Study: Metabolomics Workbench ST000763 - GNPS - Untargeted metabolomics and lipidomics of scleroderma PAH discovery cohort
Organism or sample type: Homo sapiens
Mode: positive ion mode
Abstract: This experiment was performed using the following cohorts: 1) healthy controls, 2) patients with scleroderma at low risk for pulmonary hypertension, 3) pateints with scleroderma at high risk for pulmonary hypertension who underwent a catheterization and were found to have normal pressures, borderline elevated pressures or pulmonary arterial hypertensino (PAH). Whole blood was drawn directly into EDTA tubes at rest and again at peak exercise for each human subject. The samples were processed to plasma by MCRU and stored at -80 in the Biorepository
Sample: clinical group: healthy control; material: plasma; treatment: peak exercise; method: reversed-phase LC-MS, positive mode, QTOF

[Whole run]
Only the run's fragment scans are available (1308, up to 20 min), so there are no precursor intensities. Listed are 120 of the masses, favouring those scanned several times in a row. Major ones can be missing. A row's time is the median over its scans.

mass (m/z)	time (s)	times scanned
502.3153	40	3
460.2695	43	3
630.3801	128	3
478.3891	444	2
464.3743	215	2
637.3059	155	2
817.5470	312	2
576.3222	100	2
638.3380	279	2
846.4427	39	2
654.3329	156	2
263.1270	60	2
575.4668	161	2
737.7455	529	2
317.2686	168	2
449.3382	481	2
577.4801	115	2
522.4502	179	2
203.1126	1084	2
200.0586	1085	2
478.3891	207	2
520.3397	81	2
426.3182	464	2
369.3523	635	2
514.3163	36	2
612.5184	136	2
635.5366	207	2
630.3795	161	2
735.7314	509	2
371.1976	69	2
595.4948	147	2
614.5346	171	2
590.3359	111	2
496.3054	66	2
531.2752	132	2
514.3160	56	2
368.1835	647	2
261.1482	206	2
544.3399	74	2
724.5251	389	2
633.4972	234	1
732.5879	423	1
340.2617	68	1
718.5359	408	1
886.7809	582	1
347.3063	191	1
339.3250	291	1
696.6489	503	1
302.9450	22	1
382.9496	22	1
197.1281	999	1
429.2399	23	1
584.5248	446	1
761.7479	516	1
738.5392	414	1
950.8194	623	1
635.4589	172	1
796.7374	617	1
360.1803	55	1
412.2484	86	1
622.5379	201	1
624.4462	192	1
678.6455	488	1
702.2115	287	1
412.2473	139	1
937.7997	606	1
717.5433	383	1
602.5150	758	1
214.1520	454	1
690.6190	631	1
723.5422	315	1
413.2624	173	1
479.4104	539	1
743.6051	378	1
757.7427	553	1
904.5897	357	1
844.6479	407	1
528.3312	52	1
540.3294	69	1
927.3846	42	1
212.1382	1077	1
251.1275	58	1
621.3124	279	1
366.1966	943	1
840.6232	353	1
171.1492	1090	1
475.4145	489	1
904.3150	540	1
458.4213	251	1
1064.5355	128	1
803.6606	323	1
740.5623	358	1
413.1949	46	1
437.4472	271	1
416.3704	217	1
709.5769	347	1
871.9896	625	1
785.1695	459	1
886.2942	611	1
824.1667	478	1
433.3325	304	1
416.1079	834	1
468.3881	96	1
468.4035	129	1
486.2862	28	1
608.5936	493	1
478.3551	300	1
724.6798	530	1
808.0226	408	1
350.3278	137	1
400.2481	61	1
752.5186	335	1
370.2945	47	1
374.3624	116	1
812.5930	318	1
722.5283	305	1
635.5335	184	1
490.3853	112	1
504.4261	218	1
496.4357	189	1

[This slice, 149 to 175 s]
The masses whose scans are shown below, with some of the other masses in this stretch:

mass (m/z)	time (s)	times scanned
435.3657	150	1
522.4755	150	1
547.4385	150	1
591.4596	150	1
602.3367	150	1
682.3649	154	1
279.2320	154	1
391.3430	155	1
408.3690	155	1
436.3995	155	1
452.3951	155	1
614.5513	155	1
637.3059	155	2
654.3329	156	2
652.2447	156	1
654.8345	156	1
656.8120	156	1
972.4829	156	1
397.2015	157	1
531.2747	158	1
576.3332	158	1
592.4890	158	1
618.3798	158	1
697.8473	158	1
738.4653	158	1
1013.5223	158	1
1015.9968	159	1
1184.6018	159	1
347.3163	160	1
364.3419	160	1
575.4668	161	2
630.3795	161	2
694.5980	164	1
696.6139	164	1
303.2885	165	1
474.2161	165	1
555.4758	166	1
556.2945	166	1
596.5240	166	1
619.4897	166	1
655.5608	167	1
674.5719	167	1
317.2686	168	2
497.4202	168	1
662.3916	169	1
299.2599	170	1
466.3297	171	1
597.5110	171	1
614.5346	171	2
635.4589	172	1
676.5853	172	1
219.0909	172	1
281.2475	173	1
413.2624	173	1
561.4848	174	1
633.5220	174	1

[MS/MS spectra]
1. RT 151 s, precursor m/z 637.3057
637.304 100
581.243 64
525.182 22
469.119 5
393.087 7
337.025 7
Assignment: Best ion formula, uncertain: C33H51O8P2+. This ion alone may not settle the call.
Annotated peaks: m/z 637.304 C33H51O8P2+ (precursor) | m/z 581.243 C29H43O8P2+ (C4H8 lost) | m/z 525.182 C25H35O8P2+ | m/z 469.119 C21H27O8P2+ | m/z 393.087 C15H23O8P2+ | m/z 337.025 C11H15O8P2+

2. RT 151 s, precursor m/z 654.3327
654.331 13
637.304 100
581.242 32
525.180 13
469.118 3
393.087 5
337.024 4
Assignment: [M+NH4]+ of C33H50O8P2; best candidate, uncertain: CC(C)(C)c1ccc(OP2(=O)OCC3(CO2)COP(=O)(Oc2ccc(C(C)(C)C)cc2C(C)(C)C)OC3)c(C(C)(C)C)c1.
Annotated peaks: m/z 654.331 C33H54NO8P2+ (precursor) | m/z 637.304 C33H51O8P2+ (NH3 lost) | m/z 581.242 C29H43O8P2+ (C4H11N lost) | m/z 525.180 C25H35O8P2+ | m/z 393.087 C15H23O8P2+
Possible structures for C33H50O8P2 [M+NH4]+ (probability): CC(C)(C)c1ccc(OP2(=O)OCC3(CO2)COP(=O)(Oc2ccc(C(C)(C)C)cc2C(C)(C)C)OC3)c(C(C)(C)C)c1 (0.63) | other (0.37)

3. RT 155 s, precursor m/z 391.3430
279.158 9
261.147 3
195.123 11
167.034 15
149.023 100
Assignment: Ion formula C22H47O5+; adduct and structure open. This scan alone may not settle the call.

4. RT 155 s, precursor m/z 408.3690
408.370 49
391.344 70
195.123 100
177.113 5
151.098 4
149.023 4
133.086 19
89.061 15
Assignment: [M+NH4]+ of C22H46O5; a weak lead is 2-[2-[2-(2-tetradecoxyethoxy)ethoxy]ethoxy]ethanol, CCCCCCCCCCCCCCOCCOCCOCCOCCO or something close to it. Likely class: Organooxygen compounds.
Annotated peaks: m/z 408.370 C22H50NO5+ (precursor) | m/z 391.344 C22H47O5+ (NH3 lost) | m/z 195.123 C8H19O5+

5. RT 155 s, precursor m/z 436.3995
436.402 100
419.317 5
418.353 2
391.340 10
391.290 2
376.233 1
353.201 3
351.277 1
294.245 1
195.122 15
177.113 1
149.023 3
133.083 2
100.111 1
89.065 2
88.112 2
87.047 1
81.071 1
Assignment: Best ion formula, uncertain: C24H54NO5+. This scan alone may not settle the call.

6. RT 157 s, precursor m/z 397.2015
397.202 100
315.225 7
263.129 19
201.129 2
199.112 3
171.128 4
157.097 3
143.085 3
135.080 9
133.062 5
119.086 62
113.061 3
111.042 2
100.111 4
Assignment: Ion formula C24H29O5+; adduct and structure open.
Annotated peaks: m/z 397.202 C24H29O5+ (precursor) | m/z 263.129 C15H19O4+ | m/z 199.112 C14H15O+ | m/z 143.085 C11H11+ | m/z 119.086 C9H11+ | m/z 113.061 C6H9O2+
Possible structures for C24H30O6 [M+H-H2O]+ (probability): Dimethyldibenzylidene sorbitol, Cc1ccc(C2OC3COC(c4ccc(C)c(C)c4)OC3C(C(O)CO)O2)cc1C (0.21) | Cc1ccc(C)c(C2OC3COC(c4cc(C)ccc4C)OC3C(C(O)CO)O2)c1 (0.04) | other (0.75)

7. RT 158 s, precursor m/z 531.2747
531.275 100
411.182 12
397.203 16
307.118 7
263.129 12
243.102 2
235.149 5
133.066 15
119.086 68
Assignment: Best ion formula, uncertain: C33H39O6+. This ion alone may not settle the call.
Annotated peaks: m/z 531.275 C33H39O6+ (precursor) | m/z 411.182 C24H27O6+ | m/z 397.203 C24H29O5+ | m/z 307.118 C16H19O6+ | m/z 263.129 C15H19O4+ | m/z 235.149 C18H19+ | m/z 133.066 C9H9O+ | m/z 119.086 C9H11+

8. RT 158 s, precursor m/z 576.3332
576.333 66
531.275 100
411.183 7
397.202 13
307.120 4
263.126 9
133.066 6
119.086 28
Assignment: Mass differences fit C2H7N to 531.275. Small ions: 119.086 C9H11+.

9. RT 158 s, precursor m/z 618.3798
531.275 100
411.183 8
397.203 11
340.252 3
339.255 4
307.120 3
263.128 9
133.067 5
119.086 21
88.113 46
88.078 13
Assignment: Small ions: 119.086 C9H11+, 88.113 C5H14N+.

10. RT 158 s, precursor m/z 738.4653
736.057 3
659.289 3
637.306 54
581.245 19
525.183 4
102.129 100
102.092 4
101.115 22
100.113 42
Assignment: Small ions: 102.129 C6H16N+, 100.113 C6H14N+.

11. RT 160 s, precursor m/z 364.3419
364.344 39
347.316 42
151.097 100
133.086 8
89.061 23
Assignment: Likely 2-[2-(2-tetradecoxyethoxy)ethoxy]ethanol, CCCCCCCCCCCCCCOCCOCCOCCO or a close isomer (C20H42O4, [M+NH4]+).
Annotated peaks: m/z 364.344 C20H46NO4+ (precursor) | m/z 347.316 C20H43O4+ (NH3 lost) | m/z 151.097 C6H15O4+

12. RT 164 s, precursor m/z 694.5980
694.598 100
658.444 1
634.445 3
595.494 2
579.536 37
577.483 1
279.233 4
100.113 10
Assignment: Candidate ion formulas, none certain: C42H80NO6+ 0.69. If C42H80NO6+: fragments: 595.494 C36H67O6+, 579.536 C37H71O4+, 279.233 C18H31O2+.

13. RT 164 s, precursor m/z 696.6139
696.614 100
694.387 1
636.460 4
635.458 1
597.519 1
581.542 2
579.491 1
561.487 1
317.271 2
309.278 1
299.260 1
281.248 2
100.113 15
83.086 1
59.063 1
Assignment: Small ions: 100.113 C6H14N+, 83.086 C6H11+.

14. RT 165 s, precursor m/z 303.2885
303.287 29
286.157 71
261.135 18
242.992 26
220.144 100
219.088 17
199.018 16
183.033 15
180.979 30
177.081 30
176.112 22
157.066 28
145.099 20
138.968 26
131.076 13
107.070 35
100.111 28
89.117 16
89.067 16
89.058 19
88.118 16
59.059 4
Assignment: Best ion formula, uncertain: C18H39O3+. This ion alone may not settle the call. Some main peaks are unassigned, so the spectrum may be mixed.

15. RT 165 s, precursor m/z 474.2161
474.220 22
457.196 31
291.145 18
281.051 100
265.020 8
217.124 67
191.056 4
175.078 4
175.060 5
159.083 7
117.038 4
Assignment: Likely siloxane background ion.

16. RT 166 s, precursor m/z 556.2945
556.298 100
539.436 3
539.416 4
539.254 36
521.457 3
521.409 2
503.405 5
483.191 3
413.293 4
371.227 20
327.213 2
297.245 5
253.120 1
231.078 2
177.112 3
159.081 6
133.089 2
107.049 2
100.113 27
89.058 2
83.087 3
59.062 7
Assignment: Small ions: 100.113 C6H14N+. Candidate ion formulas, none certain: C28H46NO8S+ 0.08.

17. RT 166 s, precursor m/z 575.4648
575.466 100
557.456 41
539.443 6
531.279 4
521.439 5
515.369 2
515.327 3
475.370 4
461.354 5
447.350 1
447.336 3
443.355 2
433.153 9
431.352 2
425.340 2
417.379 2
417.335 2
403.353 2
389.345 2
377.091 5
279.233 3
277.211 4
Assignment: Best ion formula, uncertain: C36H63O5+. This scan alone may not settle the call.
Annotated peaks: m/z 575.466 C36H63O5+ (precursor) | m/z 557.456 C36H61O4+ (H2O lost) | m/z 521.439 C36H57O2+ (3 H2O lost) | m/z 443.355 C29H47O3+ | m/z 431.352 C28H47O3+ | m/z 279.233 C18H31O2+

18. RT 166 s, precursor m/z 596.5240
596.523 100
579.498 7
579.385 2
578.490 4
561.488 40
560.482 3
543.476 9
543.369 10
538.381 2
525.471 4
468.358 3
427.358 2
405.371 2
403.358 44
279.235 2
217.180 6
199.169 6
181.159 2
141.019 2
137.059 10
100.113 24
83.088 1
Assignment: Best ion formula, uncertain: C36H70NO5+. This ion alone may not settle the call.
Annotated peaks: m/z 596.523 C36H70NO5+ (precursor) | m/z 579.498 C36H67O5+ (NH3 lost) | m/z 561.488 C36H65O4+ (H2O + NH3 lost) | m/z 543.476 C36H63O3+ (2 H2O + NH3 lost) | m/z 525.471 C36H61O2+ | m/z 217.180 C12H25O3+ | m/z 199.169 C12H23O2+ | m/z 181.159 C12H21O+ | m/z 141.019 C6H5O4+ | m/z 137.059 C8H9O2+

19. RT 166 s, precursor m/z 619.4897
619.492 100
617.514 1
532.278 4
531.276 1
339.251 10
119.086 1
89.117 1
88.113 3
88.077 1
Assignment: Best ion formula, uncertain: C36H68NaO6+. This ion alone may not settle the call.
Annotated peaks: m/z 619.492 C36H68NaO6+ (precursor) | m/z 339.251 C18H36NaO4+ | m/z 119.086 C9H11+

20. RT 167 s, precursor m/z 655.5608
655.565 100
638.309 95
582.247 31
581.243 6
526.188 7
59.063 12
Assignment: Ion formula C38H75N2O6+; adduct and structure open. This ion alone may not settle the call. Some main peaks are unassigned, so the spectrum may be mixed.

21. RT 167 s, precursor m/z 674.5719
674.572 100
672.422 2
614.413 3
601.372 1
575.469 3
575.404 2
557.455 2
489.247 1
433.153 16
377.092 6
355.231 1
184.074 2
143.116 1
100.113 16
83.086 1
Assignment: Best ion formula, uncertain: C42H76NO5+. This scan alone may not settle the call.

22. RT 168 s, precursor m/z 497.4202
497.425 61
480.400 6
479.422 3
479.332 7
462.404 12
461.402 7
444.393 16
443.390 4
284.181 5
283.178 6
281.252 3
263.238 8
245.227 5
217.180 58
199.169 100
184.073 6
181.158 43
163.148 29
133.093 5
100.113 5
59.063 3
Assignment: Candidate ion formulas, none certain: C30H57O5+ 0.74. The first would be C30H56O5 as [M+H]+. If C30H57O5+: assigned product ions: 461.402 C30H53O3+, 443.390 C30H51O2+, 263.238 C18H31O+, 245.227 C18H29+, 217.180 C12H25O3+, 199.169 C12H23O2+, 181.158 C12H21O+, 163.148 C12H19+.

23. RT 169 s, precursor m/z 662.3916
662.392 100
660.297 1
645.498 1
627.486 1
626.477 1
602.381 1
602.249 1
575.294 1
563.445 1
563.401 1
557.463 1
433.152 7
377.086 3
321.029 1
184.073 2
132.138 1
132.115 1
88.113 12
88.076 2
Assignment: Small ions: 132.138 C7H18NO+, 88.076 C4H10NO+.

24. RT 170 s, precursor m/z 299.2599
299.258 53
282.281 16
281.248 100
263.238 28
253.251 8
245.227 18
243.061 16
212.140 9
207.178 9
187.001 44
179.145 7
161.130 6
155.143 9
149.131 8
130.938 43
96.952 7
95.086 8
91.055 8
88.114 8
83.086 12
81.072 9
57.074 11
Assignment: Best ion formula, uncertain: C18H35O3+. This scan alone may not settle the call.
Annotated peaks: m/z 299.258 C18H35O3+ (precursor) | m/z 281.248 C18H33O2+ (H2O lost) | m/z 263.238 C18H31O+ (2 H2O lost) | m/z 245.227 C18H29+ (3 H2O lost) | m/z 155.143 C10H19O+ | m/z 95.086 C7H11+ | m/z 91.055 C7H7+ | m/z 83.086 C6H11+
Possible structures (probability): 10-Oxooctadecanoic acid, CCCCCCCCC(=O)CCCCCCCCC(=O)O as [M+H]+ (0.16) | 9-Oxooctadecanoic acid, CCCCCCCCCC(=O)CCCCCCCC(=O)O as [M+H]+ (0.05) | 9,10-Dihydroxystearic acid, CCCCCCCCC(O)C(O)CCCCCCCC(=O)O as [M+H-H2O]+ (0.04) | 12-Oxooctadecanoic acid, CCCCCCC(=O)CCCCCCCCCCC(=O)O as [M+H]+ (0.04) | other (0.71)

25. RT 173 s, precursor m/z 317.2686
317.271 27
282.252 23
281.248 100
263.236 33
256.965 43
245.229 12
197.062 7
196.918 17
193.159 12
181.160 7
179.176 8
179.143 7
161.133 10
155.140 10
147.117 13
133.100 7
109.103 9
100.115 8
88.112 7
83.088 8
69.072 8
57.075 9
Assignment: [M+H]+ of C18H36O4; a weak lead is 9,10-Dihydroxystearic acid, CCCCCCCCC(O)C(O)CCCCCCCC(=O)O or something close to it.
Annotated peaks: m/z 317.271 C18H37O4+ (precursor) | m/z 281.248 C18H33O2+ (2 H2O lost) | m/z 263.236 C18H31O+ (3 H2O lost) | m/z 161.133 C12H17+ | m/z 147.117 C11H15+
Possible structures for C18H36O4 [M+H]+ (probability): 9,10-Dihydroxystearic acid, CCCCCCCCC(O)C(O)CCCCCCCC(=O)O (0.32) | 10,11-dihydroxy stearic acid, CCCCCCCC(O)C(O)CCCCCCCCC(=O)O (0.04) | other (0.64)

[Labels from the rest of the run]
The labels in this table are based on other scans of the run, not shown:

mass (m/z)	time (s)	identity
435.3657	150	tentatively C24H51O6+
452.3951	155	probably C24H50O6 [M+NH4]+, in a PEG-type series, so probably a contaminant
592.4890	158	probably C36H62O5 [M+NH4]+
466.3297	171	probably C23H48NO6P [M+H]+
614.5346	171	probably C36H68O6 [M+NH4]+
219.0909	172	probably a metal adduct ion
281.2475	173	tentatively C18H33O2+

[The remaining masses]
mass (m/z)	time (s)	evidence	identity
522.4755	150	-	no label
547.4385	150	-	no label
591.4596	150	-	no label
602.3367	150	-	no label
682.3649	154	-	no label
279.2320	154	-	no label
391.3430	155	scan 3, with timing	probably [M+H]+ of the molecule that gives 408.3690 (C22H46O5), usually a lab contaminant
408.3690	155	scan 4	tentatively 2-[2-[2-(2-tetradecoxyethoxy)ethoxy]ethoxy]ethanol or an isomer, C22H46O5 [M+NH4]+, usually a lab contaminant
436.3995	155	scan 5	tentatively C24H54NO5+
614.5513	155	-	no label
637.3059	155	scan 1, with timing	probably [M+H]+ of the molecule that gives 654.3329 (C33H50O8P2), usually a lab contaminant
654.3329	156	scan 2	tentatively CC(C)(C)c1ccc(OP2(=O)OCC3(CO2)COP(=O)(Oc2ccc(C(C)(C)C)cc2C(C)(C)C)OC3)c(C(C)(C)C)c1, C33H50O8P2 [M+NH4]+, usually a lab contaminant
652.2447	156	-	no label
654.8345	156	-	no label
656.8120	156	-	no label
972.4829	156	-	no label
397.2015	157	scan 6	C24H29O5+
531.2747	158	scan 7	tentatively C33H39O6+
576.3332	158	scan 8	no label
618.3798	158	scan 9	no label
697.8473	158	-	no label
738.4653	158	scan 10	no label
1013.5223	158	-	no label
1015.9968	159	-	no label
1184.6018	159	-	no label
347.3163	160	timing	probably [M+H]+ of the molecule that gives 364.3419 (likely 2-[2-(2-tetradecoxyethoxy)ethoxy]ethanol or an isomer), usually a lab contaminant
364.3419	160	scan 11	likely 2-[2-(2-tetradecoxyethoxy)ethoxy]ethanol or an isomer, C20H42O4 [M+NH4]+, usually a lab contaminant
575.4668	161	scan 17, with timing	probably [M+H]+ of the molecule that gives 592.4890 (C36H62O5)
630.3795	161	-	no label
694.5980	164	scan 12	no label
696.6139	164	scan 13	no label
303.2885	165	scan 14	tentatively C18H39O3+ (the spectrum may be mixed)
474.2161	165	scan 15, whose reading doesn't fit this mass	no label
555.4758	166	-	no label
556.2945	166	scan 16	no label
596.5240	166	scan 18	tentatively C36H70NO5+
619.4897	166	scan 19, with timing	probably [M+Na]+ of the molecule that gives 614.5346 (C36H68O6)
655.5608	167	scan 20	probably C38H75N2O6+ (the spectrum may be mixed)
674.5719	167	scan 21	tentatively C42H76NO5+
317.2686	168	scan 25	tentatively 9,10-Dihydroxystearic acid or an isomer, C18H36O4 [M+H]+
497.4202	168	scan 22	no label
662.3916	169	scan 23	no label
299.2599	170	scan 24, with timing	probably [M+H-H2O]+ of the molecule that gives 317.2686 (tentatively 9,10-Dihydroxystearic acid or an isomer)
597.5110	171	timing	probably [M+H]+ of the molecule that gives 614.5346 (C36H68O6)
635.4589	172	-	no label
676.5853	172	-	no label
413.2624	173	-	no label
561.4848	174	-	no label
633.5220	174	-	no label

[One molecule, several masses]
- At 155 s, 2 masses probably come from one molecule, tentatively 2-[2-[2-(2-tetradecoxyethoxy)ethoxy]ethoxy]ethanol or an isomer (C22H46O5), usually a lab contaminant: 408.3690 [M+NH4]+ and 391.3430 [M+H]+.
- At 156 s, 2 masses probably come from one molecule, tentatively CC(C)(C)c1ccc(OP2(=O)OCC3(CO2)COP(=O)(Oc2ccc(C(C)(C)C)cc2C(C)(C)C)OC3)c(C(C)(C)C)c1 (C33H50O8P2), usually a lab contaminant: 654.3329 [M+NH4]+ and 637.3059 [M+H]+.
- At 158 s, 2 masses probably come from one molecule, C36H62O5: 592.4890 [M+NH4]+ and 575.4668 [M+H]+.
- At 160 s, 2 masses probably come from one molecule, likely 2-[2-(2-tetradecoxyethoxy)ethoxy]ethanol or an isomer (C20H42O4), usually a lab contaminant: 364.3419 [M+NH4]+ and 347.3163 [M+H]+.
- At 168 s, 2 masses probably come from one molecule, tentatively 9,10-Dihydroxystearic acid or an isomer (C18H36O4): 317.2686 [M+H]+ and 299.2599 [M+H-H2O]+.
- At 171 s, 3 masses probably come from one molecule, C36H68O6: 614.5346 [M+NH4]+, 597.5110 [M+H]+ and 619.4897 [M+Na]+.